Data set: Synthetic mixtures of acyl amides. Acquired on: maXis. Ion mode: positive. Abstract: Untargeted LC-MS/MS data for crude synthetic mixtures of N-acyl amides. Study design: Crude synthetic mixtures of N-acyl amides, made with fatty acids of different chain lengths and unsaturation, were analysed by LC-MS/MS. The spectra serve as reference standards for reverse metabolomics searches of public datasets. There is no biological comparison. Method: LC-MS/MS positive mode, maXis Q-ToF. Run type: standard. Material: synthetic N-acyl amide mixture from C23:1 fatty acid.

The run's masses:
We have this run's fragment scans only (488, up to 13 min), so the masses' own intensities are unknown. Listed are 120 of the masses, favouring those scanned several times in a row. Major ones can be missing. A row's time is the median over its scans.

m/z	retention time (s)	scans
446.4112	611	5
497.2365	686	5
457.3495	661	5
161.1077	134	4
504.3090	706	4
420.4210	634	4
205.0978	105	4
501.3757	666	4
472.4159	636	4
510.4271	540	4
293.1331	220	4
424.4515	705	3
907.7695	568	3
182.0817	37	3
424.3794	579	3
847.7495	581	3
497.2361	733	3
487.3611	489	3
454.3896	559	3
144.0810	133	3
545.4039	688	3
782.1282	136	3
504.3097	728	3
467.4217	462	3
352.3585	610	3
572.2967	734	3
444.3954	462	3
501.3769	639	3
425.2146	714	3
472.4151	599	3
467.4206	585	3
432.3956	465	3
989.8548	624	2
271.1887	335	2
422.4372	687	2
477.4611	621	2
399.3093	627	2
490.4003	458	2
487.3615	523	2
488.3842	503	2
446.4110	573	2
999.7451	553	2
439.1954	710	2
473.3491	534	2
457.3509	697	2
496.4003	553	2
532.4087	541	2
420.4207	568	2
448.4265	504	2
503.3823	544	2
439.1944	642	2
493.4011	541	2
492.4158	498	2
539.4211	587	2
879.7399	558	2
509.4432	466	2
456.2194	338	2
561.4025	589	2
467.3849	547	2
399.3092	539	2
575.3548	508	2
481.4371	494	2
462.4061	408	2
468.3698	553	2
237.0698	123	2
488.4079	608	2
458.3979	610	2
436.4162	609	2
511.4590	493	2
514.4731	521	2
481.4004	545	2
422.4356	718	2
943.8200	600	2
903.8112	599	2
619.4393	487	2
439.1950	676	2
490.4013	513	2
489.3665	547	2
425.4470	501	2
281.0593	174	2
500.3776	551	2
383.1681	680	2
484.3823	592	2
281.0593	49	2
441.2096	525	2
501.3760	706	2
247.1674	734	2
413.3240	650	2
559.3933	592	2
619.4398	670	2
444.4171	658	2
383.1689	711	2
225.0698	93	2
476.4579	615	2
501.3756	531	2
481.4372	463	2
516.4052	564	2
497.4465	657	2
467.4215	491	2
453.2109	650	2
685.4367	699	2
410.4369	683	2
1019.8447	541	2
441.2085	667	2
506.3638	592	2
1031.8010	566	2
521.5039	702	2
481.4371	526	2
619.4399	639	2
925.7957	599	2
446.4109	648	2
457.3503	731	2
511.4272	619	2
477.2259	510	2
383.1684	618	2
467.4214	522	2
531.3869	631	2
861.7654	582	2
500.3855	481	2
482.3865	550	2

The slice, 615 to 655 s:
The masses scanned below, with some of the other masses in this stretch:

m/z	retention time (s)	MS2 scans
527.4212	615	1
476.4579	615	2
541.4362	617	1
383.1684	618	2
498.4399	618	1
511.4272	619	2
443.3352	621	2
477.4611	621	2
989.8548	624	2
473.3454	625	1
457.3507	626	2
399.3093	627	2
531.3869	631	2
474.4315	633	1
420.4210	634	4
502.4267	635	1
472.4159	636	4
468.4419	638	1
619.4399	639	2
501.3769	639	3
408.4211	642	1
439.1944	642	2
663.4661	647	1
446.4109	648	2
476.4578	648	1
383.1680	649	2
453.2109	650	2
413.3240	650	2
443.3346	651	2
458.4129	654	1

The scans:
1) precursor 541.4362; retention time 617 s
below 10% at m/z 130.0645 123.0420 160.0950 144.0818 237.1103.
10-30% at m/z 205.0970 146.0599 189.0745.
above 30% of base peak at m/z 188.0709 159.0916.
[M+H]+, C34H56N2O3, CCCCCCCCCCCCCCCCCCCCCCC(=O)NC(Cc1c[nH]c2ccccc12)C(=O)O, Trp-C23:0 [level 2] Chain, branch and double-bond positions are not determined.
Fragment ions:
- 205.0970 C11H13N2O2+
- 188.0709 C11H10NO2+
- 159.0916 C10H11N2+
- 146.0599 C9H8NO+
- 144.0818 C10H10N+
- 130.0645 C9H8N+

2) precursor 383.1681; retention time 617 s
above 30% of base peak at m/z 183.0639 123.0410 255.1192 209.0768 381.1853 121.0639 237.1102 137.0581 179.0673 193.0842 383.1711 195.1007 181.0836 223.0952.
Losses from the precursor: C6H10O4 to 237.1102.

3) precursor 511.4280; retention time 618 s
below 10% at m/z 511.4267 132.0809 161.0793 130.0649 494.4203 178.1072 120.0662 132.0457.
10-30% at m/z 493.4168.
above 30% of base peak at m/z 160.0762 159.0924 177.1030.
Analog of FA 26:1 amide of serotonin; mass difference -42.0470, -C3H6. Formula C33H54N2O2, [M+H]+. Suggests C3H6 fewer (shorter chain).
Fragment ions:
- 511.4267 C33H55N2O2+ precursor
- 493.4168 C33H53N2O+
- 177.1030 C10H13N2O+
- 160.0762 C10H10NO+
- 159.0924 C10H11N2+
- 132.0809 C9H10N+
- 130.0649 C9H8N+

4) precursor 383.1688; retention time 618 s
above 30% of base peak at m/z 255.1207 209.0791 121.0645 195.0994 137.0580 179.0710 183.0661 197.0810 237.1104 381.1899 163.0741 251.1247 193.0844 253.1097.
Likely formula C17H28O8 ([M+Na]+, ion C17H28NaO8+).
Fragment ions:
- 255.1207 C11H20NaO5+
- 237.1104 C11H18NaO4+
- 209.0791 C9H14NaO4+
- 197.0810 C10H13O4+
- 195.0994 C9H16NaO3+
- 193.0844 C9H14NaO3+
- 183.0661 C9H11O4+
- 179.0710 C10H11O3+
- 163.0741 C8H12NaO2+
- 137.0580 C6H10NaO2+
- 121.0645 C8H9O+

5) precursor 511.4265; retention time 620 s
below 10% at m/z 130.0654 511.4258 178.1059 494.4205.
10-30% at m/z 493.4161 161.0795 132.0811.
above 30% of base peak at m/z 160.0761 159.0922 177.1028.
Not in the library, but it fragments like FA 26:1 amide of serotonin offset by -42.0470 = -C3H6. So [M+H]+ of C33H54N2O2. Reads as C3H6 fewer (shorter chain).
Fragment ions:
- 511.4258 C33H55N2O2+ precursor
- 493.4161 C33H53N2O+
- 177.1028 C10H13N2O+
- 160.0761 C10H10NO+
- 159.0922 C10H11N2+
- 132.0811 C9H10N+
- 130.0654 C9H8N+

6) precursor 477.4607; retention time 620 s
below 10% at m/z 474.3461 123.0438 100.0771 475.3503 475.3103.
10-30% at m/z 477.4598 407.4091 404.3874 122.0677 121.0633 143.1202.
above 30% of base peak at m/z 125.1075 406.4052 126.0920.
By mass alone: 126.0920 C7H12NO+, 125.1075 C7H13N2+.

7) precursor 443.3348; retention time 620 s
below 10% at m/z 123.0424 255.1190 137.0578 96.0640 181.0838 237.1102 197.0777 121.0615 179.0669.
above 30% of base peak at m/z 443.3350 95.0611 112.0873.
Ranked ion formulas (unconfirmed): C21H43N6O4+, score 0.14. By mass alone: 112.0873 C5H10N3+, 95.0611 C5H7N2+.

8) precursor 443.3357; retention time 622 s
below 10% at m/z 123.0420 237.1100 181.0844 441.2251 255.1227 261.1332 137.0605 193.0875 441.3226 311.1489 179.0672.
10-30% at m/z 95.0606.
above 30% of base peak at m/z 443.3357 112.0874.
By mass alone: 137.0605 C8H9O2+, 112.0874 C5H10N3+, 95.0606 C5H7N2+.

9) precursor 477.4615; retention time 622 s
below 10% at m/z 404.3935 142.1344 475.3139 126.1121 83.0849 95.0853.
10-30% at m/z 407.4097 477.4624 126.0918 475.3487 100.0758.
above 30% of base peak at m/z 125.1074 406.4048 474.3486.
By mass alone: 142.1344 C7H16N3+, 126.0918 C7H12NO+, 125.1074 C7H13N2+, 100.0758 C5H10NO+, 95.0853 C7H11+.

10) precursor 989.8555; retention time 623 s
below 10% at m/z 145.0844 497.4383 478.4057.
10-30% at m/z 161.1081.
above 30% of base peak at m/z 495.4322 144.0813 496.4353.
The ion at 495.4322 would be the monomer if this is a proton-bound dimer. By mass alone: 161.1081 C10H13N2+, 144.0813 C10H10N+.

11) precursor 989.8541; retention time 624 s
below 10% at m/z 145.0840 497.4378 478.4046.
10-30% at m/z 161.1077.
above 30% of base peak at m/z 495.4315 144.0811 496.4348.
The ion at 495.4315 would be the monomer if this is a proton-bound dimer. By mass alone: 161.1077 C10H13N2+, 144.0811 C10H10N+.

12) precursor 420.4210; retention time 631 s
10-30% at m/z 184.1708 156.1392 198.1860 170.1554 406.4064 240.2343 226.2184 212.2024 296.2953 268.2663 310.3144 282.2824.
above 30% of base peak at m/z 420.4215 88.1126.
By mass alone: 156.1392 C9H18NO+, 88.1126 C5H14N+.

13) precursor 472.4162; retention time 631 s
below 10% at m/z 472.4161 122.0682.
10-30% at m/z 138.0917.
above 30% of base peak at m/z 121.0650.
Composition C31H54NO2+; not identified further. Class: Phenols.
Fragment ions:
- 472.4161 C31H54NO2+ precursor
- 138.0917 C8H12NO+
- 121.0650 C8H9O+

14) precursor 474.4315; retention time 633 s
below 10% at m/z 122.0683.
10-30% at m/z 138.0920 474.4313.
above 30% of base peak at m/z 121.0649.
Likely formula C31H55NO2 ([M+H]+, ion C31H56NO2+). Class: Phenols.
Fragment ions:
- 474.4313 C31H56NO2+ precursor
- 138.0920 C8H12NO+
- 121.0649 C8H9O+
Possible structures for C31H55NO2 [M+H]+ (probability):
- CCCCCCCCCCCCCCCCCCCCCCC(=O)NCCc1ccc(O)cc1 (in silico) (12%)
- something else (88%)

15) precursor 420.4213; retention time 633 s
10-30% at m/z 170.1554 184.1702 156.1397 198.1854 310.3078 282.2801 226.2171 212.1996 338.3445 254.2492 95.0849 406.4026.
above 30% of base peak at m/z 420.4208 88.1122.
By mass alone: 88.1122 C5H14N+.

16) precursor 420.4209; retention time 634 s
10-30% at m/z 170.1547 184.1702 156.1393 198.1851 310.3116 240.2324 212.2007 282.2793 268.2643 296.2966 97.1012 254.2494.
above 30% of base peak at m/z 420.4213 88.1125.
Tentatively N-decyloctadeca-9,12-dienamide, CCCCCC=CCC=CCCCCCCCC(=O)NCCCCCCCCCC or a related isomer (C28H53NO, [M+H]+). Class: Fatty Acyls.
Fragment ions:
- 420.4213 C28H54NO+ precursor
- 310.3116 C20H40NO+
- 296.2966 C19H38NO+
- 282.2793 C18H36NO+
- 268.2643 C17H34NO+
- 240.2324 C15H30NO+
- 212.2007 C13H26NO+
- 198.1851 C12H24NO+
- 184.1702 C11H22NO+
- 170.1547 C10H20NO+
- 156.1393 C9H18NO+
- 97.1012 C7H13+
- 88.1125 C5H14N+
Possible structures for C28H53NO [M+H]+ (probability):
- CCCCCC=CCC=CCCCCCCCCCCCCC(=O)NCCCCC (in silico) (14%)
- N-decyloctadeca-9,12-dienamide, CCCCCC=CCC=CCCCCCCCC(=O)NCCCCCCCCCC (14%)
- something else (72%)

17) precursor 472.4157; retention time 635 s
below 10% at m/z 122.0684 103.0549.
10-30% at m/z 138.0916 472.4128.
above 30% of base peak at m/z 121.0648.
Ranked ion formulas (unconfirmed): C31H54NO2+, score 0.84. If right, neutral C31H53NO2, [M+H]+. Under C31H54NO2+: assigned ions: 138.0916 C8H12NO+, 121.0648 C8H9O+, 103.0549 C8H7+.

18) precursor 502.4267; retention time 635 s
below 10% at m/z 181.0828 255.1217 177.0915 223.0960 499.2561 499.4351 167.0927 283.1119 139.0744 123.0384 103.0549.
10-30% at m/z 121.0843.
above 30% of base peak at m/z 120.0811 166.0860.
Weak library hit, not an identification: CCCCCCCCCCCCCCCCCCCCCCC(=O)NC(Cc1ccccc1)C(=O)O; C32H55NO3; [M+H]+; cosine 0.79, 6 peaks. Ranked ion formulas (unconfirmed): C32H56NO3+, score 0.54. Under C32H56NO3+: fragments: 177.0915 C11H13O2+, 166.0860 C9H12NO2+, 120.0811 C8H10N+, 103.0549 C8H7+.

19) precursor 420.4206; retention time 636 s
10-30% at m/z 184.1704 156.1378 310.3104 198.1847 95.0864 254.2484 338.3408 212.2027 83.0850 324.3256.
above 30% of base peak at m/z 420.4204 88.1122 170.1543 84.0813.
Tentatively N-decyloctadeca-9,12-dienamide, CCCCCC=CCC=CCCCCCCCC(=O)NCCCCCCCCCC or a related isomer (C28H53NO, [M+H]+). Class: Fatty Acyls.
Fragment ions:
- 420.4204 C28H54NO+ precursor
- 324.3256 C21H42NO+
- 310.3104 C20H40NO+
- 254.2484 C16H32NO+
- 198.1847 C12H24NO+
- 184.1704 C11H22NO+
- 170.1543 C10H20NO+
- 156.1378 C9H18NO+
- 95.0864 C7H11+
- 88.1122 C5H14N+
- 84.0813 C5H10N+
- 83.0850 C6H11+
Possible structures for C28H53NO [M+H]+ (probability):
- CCCCCC=CCC=CCCCCCCCCCCCCC(=O)NCCCCC (in silico) (14%)
- N-decyloctadeca-9,12-dienamide, CCCCCC=CCC=CCCCCCCCC(=O)NCCCCCCCCCC (14%)
- something else (72%)

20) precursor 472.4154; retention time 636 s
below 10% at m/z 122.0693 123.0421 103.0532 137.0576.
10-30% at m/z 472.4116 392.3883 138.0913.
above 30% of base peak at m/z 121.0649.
Ranked ion formulas (unconfirmed): C31H54NO2+, score 0.79. If right, neutral C31H53NO2, [M+H]+. Under C31H54NO2+: assigned product ions: 392.3883 C26H50NO+, 138.0913 C8H12NO+, 121.0649 C8H9O+.

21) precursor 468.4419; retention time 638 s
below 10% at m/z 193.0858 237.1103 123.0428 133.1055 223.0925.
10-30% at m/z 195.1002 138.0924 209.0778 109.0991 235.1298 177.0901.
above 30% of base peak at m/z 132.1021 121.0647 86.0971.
Likely formula C29H57NO3 ([M+H]+, ion C29H58NO3+). Class: Carboxylic acids and derivatives.
Fragment ions:
- 138.0924 C8H12NO+
- 132.1021 C6H14NO2+
- 121.0647 C8H9O+
- 86.0971 C5H12N+
Possible structures for C29H57NO3 [M+H]+ (probability):
- 2-(tricosanoylamino)hexanoic acid, CCCCCCCCCCCCCCCCCCCCCCC(=O)NC(CCCC)C(=O)O (22%)
- Leu-C23:0, CCCCCCCCCCCCCCCCCCCCCCC(=O)NC(CC(C)C)C(=O)O (in silico) (4%)
- something else (74%)

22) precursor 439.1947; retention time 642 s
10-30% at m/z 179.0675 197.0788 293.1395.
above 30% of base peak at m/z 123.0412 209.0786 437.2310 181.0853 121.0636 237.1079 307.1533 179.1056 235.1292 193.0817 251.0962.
Tentative composition C20H32NaO9+. This spectrum alone may not be enough to confirm it.
Fragment ions:
- 307.1533 C15H24NaO5+
- 293.1395 C16H21O5+
- 209.0786 C9H14NaO4+
- 197.0788 C8H14NaO4+
- 179.1056 C9H16NaO2+
- 179.0675 C8H12NaO3+
- 123.0412 C5H8NaO2+
- 121.0636 C6H10NaO+

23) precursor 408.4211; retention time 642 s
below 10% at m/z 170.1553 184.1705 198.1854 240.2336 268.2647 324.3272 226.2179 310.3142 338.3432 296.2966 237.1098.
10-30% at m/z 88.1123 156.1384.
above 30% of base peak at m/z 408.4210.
Tentatively CCCCCCCCC=CCCCCCCCCCCCC(=O)NCCCCC or a related isomer (C27H53NO, [M+H]+). Class: Fatty Acyls.
Fragment ions:
- 408.4210 C27H54NO+ precursor
- 338.3432 C22H44NO+
- 324.3272 C21H42NO+
- 268.2647 C17H34NO+
- 240.2336 C15H30NO+
- 226.2179 C14H28NO+
- 198.1854 C12H24NO+
- 184.1705 C11H22NO+
- 156.1384 C9H18NO+
- 88.1123 C5H14N+

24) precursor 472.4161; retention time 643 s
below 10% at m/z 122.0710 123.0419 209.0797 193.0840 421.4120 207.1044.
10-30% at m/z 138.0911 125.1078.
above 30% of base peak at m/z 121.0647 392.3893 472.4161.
Ranked ion formulas (unconfirmed): C31H54NO2+, score 0.83. If right, neutral C31H53NO2, [M+H]+. Under C31H54NO2+: assigned product ions: 392.3893 C26H50NO+, 138.0911 C8H12NO+, 121.0647 C8H9O+.

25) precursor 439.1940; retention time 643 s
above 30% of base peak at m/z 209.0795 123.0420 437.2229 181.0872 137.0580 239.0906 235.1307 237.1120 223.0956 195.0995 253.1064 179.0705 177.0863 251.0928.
No confident match or formula.

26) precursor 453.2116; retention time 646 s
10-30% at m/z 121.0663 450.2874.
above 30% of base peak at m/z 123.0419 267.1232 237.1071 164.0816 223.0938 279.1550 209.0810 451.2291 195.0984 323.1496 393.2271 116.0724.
Tentative composition C21H34NaO9+. A better scan would help confirm this.
Fragment ions:
- 323.1496 C17H23O6+
- 267.1232 C14H19O5+
- 223.0938 C10H16NaO4+
- 209.0810 C11H13O4+
- 123.0419 C5H8NaO2+

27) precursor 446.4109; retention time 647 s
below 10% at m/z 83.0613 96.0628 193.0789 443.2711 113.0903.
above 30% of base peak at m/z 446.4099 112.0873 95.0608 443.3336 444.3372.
By mass alone: 112.0873 C5H10N3+, 95.0608 C5H7N2+.

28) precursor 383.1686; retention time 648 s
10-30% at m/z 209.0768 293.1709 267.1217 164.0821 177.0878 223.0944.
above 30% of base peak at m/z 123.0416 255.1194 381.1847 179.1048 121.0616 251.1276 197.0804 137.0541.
Likely formula C17H28O8 ([M+Na]+, ion C17H28NaO8+). A better scan would help confirm this.
Fragment ions:
- 267.1217 C12H20NaO5+
- 251.1276 C14H19O4+
- 223.0944 C10H16NaO4+
- 197.0804 C10H13O4+
- 179.1048 C9H16NaO2+
- 123.0416 C5H8NaO2+

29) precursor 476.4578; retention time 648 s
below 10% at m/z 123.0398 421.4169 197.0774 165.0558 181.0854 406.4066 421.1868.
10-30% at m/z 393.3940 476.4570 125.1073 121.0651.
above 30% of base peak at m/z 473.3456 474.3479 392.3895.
By mass alone: 125.1073 C7H13N2+, 121.0651 C8H9O+.

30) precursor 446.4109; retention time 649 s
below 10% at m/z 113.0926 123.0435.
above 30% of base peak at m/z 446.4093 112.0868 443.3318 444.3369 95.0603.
By mass alone: 112.0868 C5H10N3+, 95.0603 C5H7N2+.

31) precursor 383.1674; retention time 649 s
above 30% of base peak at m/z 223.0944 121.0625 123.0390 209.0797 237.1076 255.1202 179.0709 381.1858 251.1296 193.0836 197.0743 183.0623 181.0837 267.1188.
Tentative composition C17H28NaO8+. A better scan would help confirm this.

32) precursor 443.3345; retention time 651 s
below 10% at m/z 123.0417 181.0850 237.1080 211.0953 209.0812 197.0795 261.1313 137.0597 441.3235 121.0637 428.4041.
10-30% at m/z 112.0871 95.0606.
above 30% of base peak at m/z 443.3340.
By mass alone: 112.0871 C5H10N3+, 95.0606 C5H7N2+.

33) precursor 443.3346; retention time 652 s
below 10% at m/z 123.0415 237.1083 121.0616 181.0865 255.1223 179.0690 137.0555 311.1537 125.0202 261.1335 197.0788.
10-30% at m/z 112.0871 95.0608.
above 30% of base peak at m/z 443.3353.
By mass alone: 112.0871 C5H10N3+, 95.0608 C5H7N2+.

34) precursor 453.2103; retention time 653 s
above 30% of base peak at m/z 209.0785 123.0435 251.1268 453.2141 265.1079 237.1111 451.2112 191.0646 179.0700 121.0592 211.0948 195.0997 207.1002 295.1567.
No annotation.

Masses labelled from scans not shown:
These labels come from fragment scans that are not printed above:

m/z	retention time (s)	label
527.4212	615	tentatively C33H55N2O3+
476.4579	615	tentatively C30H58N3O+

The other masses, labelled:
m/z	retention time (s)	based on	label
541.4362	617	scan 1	putatively Trp-C23:0 or an isomer, C34H56N2O3 [M+H]+
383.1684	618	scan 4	probably C17H28O8 [M+Na]+
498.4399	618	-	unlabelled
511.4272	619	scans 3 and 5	probably C33H54N2O2 [M+H]+
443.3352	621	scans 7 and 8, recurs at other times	unlabelled (perhaps background, or a peak's tail)
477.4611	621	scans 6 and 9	unlabelled
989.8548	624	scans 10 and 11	unlabelled
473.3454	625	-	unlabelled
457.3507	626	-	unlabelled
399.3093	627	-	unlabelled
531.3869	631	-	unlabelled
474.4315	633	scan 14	probably C31H55NO2 [M+H]+
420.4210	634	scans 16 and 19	tentatively N-decyloctadeca-9,12-dienamide or an isomer, C28H53NO [M+H]+
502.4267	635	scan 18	unlabelled
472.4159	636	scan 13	C31H54NO2+
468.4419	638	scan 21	probably C29H57NO3 [M+H]+
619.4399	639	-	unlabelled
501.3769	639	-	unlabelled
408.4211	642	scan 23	tentatively CCCCCCCCC=CCCCCCCCCCCCC(=O)NCCCCC or an isomer, C27H53NO [M+H]+, usually a lab contaminant
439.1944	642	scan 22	tentatively C20H32NaO9+
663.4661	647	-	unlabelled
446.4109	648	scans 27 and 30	unlabelled
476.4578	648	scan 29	unlabelled
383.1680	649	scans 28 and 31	probably C17H28O8 [M+Na]+
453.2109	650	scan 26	tentatively C21H34NaO9+
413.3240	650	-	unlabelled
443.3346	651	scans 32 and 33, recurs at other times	unlabelled (perhaps background, or a peak's tail)
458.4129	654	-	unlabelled